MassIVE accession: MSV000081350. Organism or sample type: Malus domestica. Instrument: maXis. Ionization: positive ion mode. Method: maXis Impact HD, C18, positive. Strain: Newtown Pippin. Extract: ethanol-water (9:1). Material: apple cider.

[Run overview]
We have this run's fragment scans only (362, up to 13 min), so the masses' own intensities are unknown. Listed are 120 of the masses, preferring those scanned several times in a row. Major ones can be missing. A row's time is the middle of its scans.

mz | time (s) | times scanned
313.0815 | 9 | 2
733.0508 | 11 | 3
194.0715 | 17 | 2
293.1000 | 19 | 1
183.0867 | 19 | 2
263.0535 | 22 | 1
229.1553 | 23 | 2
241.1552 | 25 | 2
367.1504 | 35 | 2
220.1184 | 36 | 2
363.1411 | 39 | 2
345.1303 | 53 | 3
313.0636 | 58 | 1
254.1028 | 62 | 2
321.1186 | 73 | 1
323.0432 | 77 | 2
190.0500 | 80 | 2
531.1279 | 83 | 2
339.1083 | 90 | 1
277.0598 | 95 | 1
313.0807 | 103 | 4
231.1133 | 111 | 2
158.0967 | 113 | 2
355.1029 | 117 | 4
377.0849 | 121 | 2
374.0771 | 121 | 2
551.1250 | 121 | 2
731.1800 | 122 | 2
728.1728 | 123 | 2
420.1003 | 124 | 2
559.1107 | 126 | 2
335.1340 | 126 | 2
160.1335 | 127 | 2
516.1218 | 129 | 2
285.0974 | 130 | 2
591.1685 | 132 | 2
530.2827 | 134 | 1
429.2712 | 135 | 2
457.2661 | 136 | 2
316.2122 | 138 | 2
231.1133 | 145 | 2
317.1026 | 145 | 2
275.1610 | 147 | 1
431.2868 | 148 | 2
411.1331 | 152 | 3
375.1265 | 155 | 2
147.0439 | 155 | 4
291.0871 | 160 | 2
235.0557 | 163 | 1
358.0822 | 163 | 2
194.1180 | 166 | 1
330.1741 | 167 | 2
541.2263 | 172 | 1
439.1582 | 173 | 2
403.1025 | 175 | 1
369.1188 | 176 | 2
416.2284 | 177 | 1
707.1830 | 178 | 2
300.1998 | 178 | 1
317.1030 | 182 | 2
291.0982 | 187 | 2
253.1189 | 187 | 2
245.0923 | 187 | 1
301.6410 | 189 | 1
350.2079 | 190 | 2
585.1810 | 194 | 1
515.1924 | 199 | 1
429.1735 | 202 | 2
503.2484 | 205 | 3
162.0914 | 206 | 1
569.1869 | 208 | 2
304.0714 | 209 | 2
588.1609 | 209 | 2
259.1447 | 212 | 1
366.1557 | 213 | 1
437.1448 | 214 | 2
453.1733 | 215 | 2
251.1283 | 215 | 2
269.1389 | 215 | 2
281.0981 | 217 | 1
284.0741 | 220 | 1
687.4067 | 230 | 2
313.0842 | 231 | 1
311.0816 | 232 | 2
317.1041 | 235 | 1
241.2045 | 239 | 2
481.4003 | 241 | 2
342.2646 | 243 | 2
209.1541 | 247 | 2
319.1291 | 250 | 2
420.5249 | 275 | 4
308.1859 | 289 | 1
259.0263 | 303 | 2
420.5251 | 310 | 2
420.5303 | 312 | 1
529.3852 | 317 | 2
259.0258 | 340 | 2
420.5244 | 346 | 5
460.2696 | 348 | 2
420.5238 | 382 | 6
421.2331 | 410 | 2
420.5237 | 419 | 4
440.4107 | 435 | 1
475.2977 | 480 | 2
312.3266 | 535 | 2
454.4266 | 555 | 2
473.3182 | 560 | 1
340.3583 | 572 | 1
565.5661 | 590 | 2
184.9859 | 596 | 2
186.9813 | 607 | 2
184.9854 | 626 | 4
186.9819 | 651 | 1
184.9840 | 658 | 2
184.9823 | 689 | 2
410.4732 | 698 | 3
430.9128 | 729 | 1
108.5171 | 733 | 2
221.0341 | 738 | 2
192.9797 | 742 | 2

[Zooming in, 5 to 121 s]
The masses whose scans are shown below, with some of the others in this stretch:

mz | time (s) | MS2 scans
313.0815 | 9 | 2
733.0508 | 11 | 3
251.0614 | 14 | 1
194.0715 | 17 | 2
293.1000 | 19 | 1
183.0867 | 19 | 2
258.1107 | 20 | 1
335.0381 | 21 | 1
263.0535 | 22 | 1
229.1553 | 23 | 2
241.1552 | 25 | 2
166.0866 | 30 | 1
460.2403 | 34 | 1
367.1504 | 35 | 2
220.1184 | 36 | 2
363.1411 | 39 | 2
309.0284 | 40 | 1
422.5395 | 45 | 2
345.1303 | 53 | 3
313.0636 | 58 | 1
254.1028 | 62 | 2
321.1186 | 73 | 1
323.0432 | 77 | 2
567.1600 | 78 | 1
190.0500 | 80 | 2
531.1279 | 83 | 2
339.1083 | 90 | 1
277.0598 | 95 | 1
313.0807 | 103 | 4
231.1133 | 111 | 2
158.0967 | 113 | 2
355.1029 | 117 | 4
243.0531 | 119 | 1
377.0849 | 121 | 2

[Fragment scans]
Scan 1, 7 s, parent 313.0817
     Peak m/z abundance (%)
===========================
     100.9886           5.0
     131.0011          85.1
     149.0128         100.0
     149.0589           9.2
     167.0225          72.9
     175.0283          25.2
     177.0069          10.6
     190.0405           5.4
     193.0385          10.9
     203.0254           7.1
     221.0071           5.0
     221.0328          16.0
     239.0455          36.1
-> Reads as metal adduct ion. Estimated probability 0.83.

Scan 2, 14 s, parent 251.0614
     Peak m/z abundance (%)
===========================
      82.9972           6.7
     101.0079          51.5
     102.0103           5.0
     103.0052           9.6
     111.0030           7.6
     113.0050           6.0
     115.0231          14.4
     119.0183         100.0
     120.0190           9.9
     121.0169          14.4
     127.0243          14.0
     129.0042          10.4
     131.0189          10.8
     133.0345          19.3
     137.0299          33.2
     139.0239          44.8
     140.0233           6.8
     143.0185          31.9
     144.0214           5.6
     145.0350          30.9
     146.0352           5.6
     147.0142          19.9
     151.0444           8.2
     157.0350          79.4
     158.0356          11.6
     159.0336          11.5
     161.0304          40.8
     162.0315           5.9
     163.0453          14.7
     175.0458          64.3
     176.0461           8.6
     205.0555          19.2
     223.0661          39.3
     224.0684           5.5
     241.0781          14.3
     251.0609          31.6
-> Precursor loses CO to 223.0661, CH2O2 to 205.0555, C5H8O4 to 119.0183.

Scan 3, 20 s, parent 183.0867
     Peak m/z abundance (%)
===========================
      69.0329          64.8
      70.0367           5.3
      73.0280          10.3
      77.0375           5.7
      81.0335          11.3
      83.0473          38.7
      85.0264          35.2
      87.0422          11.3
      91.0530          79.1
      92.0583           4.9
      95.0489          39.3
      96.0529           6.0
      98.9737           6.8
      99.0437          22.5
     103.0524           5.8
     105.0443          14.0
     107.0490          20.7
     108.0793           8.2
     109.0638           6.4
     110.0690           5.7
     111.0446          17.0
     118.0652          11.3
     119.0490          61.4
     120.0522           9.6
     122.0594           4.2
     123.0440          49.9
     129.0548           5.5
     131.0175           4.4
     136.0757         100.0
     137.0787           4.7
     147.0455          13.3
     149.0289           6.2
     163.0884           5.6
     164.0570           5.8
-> Composition C6H15O6+; not identified further. Much of the strong signal is not assigned to this ion.

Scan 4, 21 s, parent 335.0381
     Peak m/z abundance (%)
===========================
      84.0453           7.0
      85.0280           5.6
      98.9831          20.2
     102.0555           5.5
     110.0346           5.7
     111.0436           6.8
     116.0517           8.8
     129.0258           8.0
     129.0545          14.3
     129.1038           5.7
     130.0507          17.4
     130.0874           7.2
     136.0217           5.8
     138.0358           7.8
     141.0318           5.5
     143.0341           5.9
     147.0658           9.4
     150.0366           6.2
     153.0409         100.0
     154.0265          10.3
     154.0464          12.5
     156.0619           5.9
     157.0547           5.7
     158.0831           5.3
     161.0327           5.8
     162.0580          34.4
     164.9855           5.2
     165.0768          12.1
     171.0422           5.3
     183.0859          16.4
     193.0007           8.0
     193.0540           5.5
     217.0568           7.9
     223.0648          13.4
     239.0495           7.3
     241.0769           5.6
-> By mass alone: 143.0341 C6H7O4+, 129.0545 C6H9O3+, 111.0436 C6H7O2+, 110.0346 C4H4N3O+, 85.0280 C4H5O2+.

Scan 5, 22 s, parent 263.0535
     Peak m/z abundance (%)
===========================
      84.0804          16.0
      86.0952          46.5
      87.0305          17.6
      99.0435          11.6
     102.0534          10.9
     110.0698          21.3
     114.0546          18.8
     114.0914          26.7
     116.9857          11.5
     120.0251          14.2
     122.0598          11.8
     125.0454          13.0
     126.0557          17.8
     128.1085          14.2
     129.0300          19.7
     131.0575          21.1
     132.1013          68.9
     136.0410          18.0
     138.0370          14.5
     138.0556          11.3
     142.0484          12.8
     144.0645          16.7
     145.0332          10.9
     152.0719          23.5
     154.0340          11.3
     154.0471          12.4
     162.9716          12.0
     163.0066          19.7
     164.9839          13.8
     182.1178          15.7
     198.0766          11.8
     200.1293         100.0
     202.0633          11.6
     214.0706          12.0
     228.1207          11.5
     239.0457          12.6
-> By mass alone: 114.0914 C6H12NO+, 114.0546 C5H8NO2+, 99.0435 C5H7O2+, 84.0804 C5H10N+.

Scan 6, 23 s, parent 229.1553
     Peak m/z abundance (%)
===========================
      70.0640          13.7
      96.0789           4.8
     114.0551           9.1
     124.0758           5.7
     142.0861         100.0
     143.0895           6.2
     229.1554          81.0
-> [M]+ of C11H21N2O3; best candidate, uncertain: Tmap, CC(C(=O)N1CCCC1C(=O)[O-])[N+](C)(C)C. A better scan would help confirm this. Estimated probability 0.60.
Assigned peaks: 114.0551 C5H8NO2+; 124.0758 C7H10NO+; 142.0861 C7H12NO2+; 229.1554 C11H21N2O3+ precursor
Possible structures for C11H20N2O3 [M]+ (probability): Tmap, CC(C(=O)N1CCCC1C(=O)[O-])[N+](C)(C)C (0.60); none of these (0.40)

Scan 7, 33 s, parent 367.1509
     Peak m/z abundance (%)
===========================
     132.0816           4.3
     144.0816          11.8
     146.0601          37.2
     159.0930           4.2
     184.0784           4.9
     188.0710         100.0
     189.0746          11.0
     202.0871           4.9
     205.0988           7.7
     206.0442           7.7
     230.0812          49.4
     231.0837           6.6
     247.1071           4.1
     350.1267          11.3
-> Likely formula C17H22N2O7 ([M+H]+, ion C17H23N2O7+). Estimated probability 0.96.
Assigned peaks: 132.0816 C9H10N+; 144.0816 C10H10N+; 146.0601 C9H8NO+; 188.0710 C11H10NO2+; 206.0442 C10H8NO4+; 230.0812 C13H12NO3+; 247.1071 C13H15N2O3+
Possible structures for C17H22N2O7 [M+H]+ (probability): Tryptophan 2-C-mannoside, NC(Cc1c(C2OC(CO)C(O)C(O)C2O)[nH]c2ccccc12)C(=O)O (0.29); 1-beta-D-Glucopyranosyl-L-tryptophan, NC(Cc1cn(C2OC(CO)C(O)C(O)C2O)c2ccccc12)C(=O)O (0.09); NC(Cc1c[nH]c2ccccc12)C(=O)OC1C(O)OC(CO)C(O)C1O (0.04); none of these (0.58)

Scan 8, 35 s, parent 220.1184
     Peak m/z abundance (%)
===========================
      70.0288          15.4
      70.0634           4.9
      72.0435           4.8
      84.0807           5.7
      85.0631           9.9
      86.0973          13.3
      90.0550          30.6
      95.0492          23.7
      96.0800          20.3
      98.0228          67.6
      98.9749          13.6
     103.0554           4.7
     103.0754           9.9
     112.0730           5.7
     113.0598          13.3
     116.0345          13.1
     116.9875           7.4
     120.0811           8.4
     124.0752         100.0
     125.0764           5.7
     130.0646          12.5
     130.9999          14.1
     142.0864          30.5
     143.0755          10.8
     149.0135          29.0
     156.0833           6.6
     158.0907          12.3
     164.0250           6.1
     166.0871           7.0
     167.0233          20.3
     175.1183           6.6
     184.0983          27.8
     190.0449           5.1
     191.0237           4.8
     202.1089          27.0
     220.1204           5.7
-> [M+H]+ of C9H17NO5; best candidate, uncertain: pantothenic acid, CC(C)(CO)C(O)C(=O)NCCC(=O)O. Estimated probability 0.64.
Assigned peaks: 70.0288 C3H4NO+; 72.0435 C3H6NO+; 84.0807 C5H10N+; 86.0973 C5H12N+; 90.0550 C3H8NO2+; 95.0492 C6H7O+; 96.0800 C6H10N+; 98.0228 C4H4NO2+; 103.0754 C5H11O2+; 113.0598 C6H9O2+; 116.0345 C4H6NO3+; 120.0811 C8H10N+; 124.0752 C7H10NO+; 130.0646 C9H8N+; 142.0864 C7H12NO2+; 166.0871 C9H12NO2+
Possible structures for C9H17NO5 [M+H]+ (probability): pantothenic acid, CC(C)(CO)C(O)C(=O)NCCC(=O)O (0.64); 3-[(3,5-dihydroxy-3-methylpentanoyl)amino]propanoic acid, CC(O)(CCO)CC(=O)NCCC(=O)O (0.08); 3-[(2,4-dihydroxy-4-methylpentanoyl)amino]propanoic acid, CC(C)(O)CC(O)C(=O)NCCC(=O)O (0.04); 3-[(2,5-dihydroxy-4-methylpentanoyl)amino]propanoic acid, CC(CO)CC(O)C(=O)NCCC(=O)O (0.04); none of these (0.20)

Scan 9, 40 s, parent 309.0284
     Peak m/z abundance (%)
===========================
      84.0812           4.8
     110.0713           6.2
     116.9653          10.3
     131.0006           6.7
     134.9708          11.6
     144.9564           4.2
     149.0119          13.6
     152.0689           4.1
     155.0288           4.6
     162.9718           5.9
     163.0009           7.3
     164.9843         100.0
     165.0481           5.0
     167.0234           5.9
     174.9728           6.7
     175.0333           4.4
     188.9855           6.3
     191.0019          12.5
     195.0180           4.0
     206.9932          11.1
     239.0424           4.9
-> Reads as metal adduct ion. Estimated probability 0.59.

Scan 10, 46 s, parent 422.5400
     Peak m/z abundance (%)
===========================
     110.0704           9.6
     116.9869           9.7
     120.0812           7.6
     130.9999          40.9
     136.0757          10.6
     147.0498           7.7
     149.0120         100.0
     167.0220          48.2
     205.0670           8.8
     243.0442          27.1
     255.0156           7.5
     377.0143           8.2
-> By mass alone: 136.0757 C8H10NO+, 120.0812 C8H10N+.

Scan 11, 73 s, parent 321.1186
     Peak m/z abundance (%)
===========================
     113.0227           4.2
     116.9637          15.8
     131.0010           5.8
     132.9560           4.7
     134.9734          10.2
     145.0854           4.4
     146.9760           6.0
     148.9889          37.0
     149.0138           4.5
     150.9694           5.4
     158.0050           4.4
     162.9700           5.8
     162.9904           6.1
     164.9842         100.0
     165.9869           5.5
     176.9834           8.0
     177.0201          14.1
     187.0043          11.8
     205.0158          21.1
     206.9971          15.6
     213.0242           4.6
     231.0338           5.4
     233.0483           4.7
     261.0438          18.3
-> Tentative composition C13H21O9+. This ion alone may not settle the call. Much of the strong signal is not assigned to this ion.

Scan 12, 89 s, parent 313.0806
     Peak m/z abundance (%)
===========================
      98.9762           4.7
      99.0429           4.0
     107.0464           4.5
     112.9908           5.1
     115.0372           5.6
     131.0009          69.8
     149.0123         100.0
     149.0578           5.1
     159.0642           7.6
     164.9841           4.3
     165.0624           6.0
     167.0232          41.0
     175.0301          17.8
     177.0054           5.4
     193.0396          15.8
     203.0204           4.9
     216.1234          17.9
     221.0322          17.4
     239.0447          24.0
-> Reads as metal adduct ion. Estimated probability 0.83.

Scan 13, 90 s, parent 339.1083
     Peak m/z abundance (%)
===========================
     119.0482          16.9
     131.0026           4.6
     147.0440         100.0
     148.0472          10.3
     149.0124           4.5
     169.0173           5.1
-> Likely formula C16H18O8 ([M+H]+, ion C16H19O8+). A better scan would help confirm this. Estimated probability 0.78.
Assigned peaks: 119.0482 C8H7O+; 147.0440 C9H7O2+

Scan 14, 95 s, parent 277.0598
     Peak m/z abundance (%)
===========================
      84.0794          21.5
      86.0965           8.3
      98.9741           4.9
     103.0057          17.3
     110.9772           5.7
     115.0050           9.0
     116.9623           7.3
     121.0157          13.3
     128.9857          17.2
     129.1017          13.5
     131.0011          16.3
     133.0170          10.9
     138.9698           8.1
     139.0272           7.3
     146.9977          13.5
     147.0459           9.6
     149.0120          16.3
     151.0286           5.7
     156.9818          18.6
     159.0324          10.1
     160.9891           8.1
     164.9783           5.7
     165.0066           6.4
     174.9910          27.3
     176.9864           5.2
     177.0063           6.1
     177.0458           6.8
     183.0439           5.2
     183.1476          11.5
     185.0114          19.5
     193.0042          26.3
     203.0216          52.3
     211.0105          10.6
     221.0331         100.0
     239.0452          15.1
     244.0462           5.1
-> Reads as metal adduct ion. Estimated probability 0.82.

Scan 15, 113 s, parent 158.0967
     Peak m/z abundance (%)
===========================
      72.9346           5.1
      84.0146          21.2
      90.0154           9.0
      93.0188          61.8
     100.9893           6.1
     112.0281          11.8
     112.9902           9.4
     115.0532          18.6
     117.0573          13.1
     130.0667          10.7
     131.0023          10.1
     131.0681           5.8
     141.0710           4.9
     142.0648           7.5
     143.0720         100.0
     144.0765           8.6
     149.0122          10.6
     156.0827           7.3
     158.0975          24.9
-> Likely formula C11H11N ([M+H]+, ion C11H12N+). A better scan would help confirm this. Estimated probability 0.73.
Assigned peaks: 115.0532 C9H7+; 117.0573 C8H7N+•; 142.0648 C10H8N+; 143.0720 C10H9N+•; 158.0975 C11H12N+ precursor

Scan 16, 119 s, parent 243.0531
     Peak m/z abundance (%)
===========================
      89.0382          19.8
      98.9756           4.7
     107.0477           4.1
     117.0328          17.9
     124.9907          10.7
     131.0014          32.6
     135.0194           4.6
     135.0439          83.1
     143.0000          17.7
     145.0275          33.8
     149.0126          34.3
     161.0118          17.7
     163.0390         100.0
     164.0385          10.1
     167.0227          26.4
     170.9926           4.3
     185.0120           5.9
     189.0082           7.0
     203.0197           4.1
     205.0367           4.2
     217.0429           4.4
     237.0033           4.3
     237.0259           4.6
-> Likely calcium adduct ion: CaC7H13N3O4+. Estimated probability 0.68.

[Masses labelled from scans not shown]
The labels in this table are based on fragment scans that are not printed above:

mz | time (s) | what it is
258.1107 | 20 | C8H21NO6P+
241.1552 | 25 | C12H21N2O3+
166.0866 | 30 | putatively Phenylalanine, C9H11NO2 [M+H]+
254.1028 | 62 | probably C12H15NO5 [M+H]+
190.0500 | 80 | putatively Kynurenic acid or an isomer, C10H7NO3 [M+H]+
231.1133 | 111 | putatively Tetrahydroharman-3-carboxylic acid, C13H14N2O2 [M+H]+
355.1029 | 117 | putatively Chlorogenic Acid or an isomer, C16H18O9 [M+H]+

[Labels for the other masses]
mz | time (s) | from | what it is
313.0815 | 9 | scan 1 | probably a metal adduct ion
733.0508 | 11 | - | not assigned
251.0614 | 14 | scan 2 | not assigned
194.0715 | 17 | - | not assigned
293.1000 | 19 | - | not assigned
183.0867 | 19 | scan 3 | probably C6H15O6+ (the spectrum may be mixed)
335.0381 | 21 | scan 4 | not assigned
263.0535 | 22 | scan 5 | not assigned
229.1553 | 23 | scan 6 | tentatively Tmap, C11H21N2O3 [M]+
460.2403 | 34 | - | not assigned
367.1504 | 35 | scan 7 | probably C17H22N2O7 [M+H]+
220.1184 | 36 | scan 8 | tentatively pantothenic acid, C9H17NO5 [M+H]+
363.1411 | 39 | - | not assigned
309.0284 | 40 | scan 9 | probably a metal adduct ion
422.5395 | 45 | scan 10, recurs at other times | not assigned (perhaps background, or a peak's tail)
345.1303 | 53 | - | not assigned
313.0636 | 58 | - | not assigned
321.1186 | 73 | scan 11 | tentatively C13H21O9+ (the spectrum may be mixed)
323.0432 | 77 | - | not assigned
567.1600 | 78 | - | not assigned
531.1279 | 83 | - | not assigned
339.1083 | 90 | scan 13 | probably C16H18O8 [M+H]+
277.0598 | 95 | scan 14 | probably a metal adduct ion
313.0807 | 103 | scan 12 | probably a metal adduct ion
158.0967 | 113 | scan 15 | probably C11H11N [M+H]+
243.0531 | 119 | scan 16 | probably a calcium adduct ion
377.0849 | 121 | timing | probably [M+Na]+ of the molecule that gives 355.1029 (putatively Chlorogenic Acid or an isomer)

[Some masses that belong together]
- At 117 s, 2 masses probably come from one molecule, putatively Chlorogenic Acid or an isomer (C16H18O9): 355.1029 [M+H]+ and 377.0849 [M+Na]+.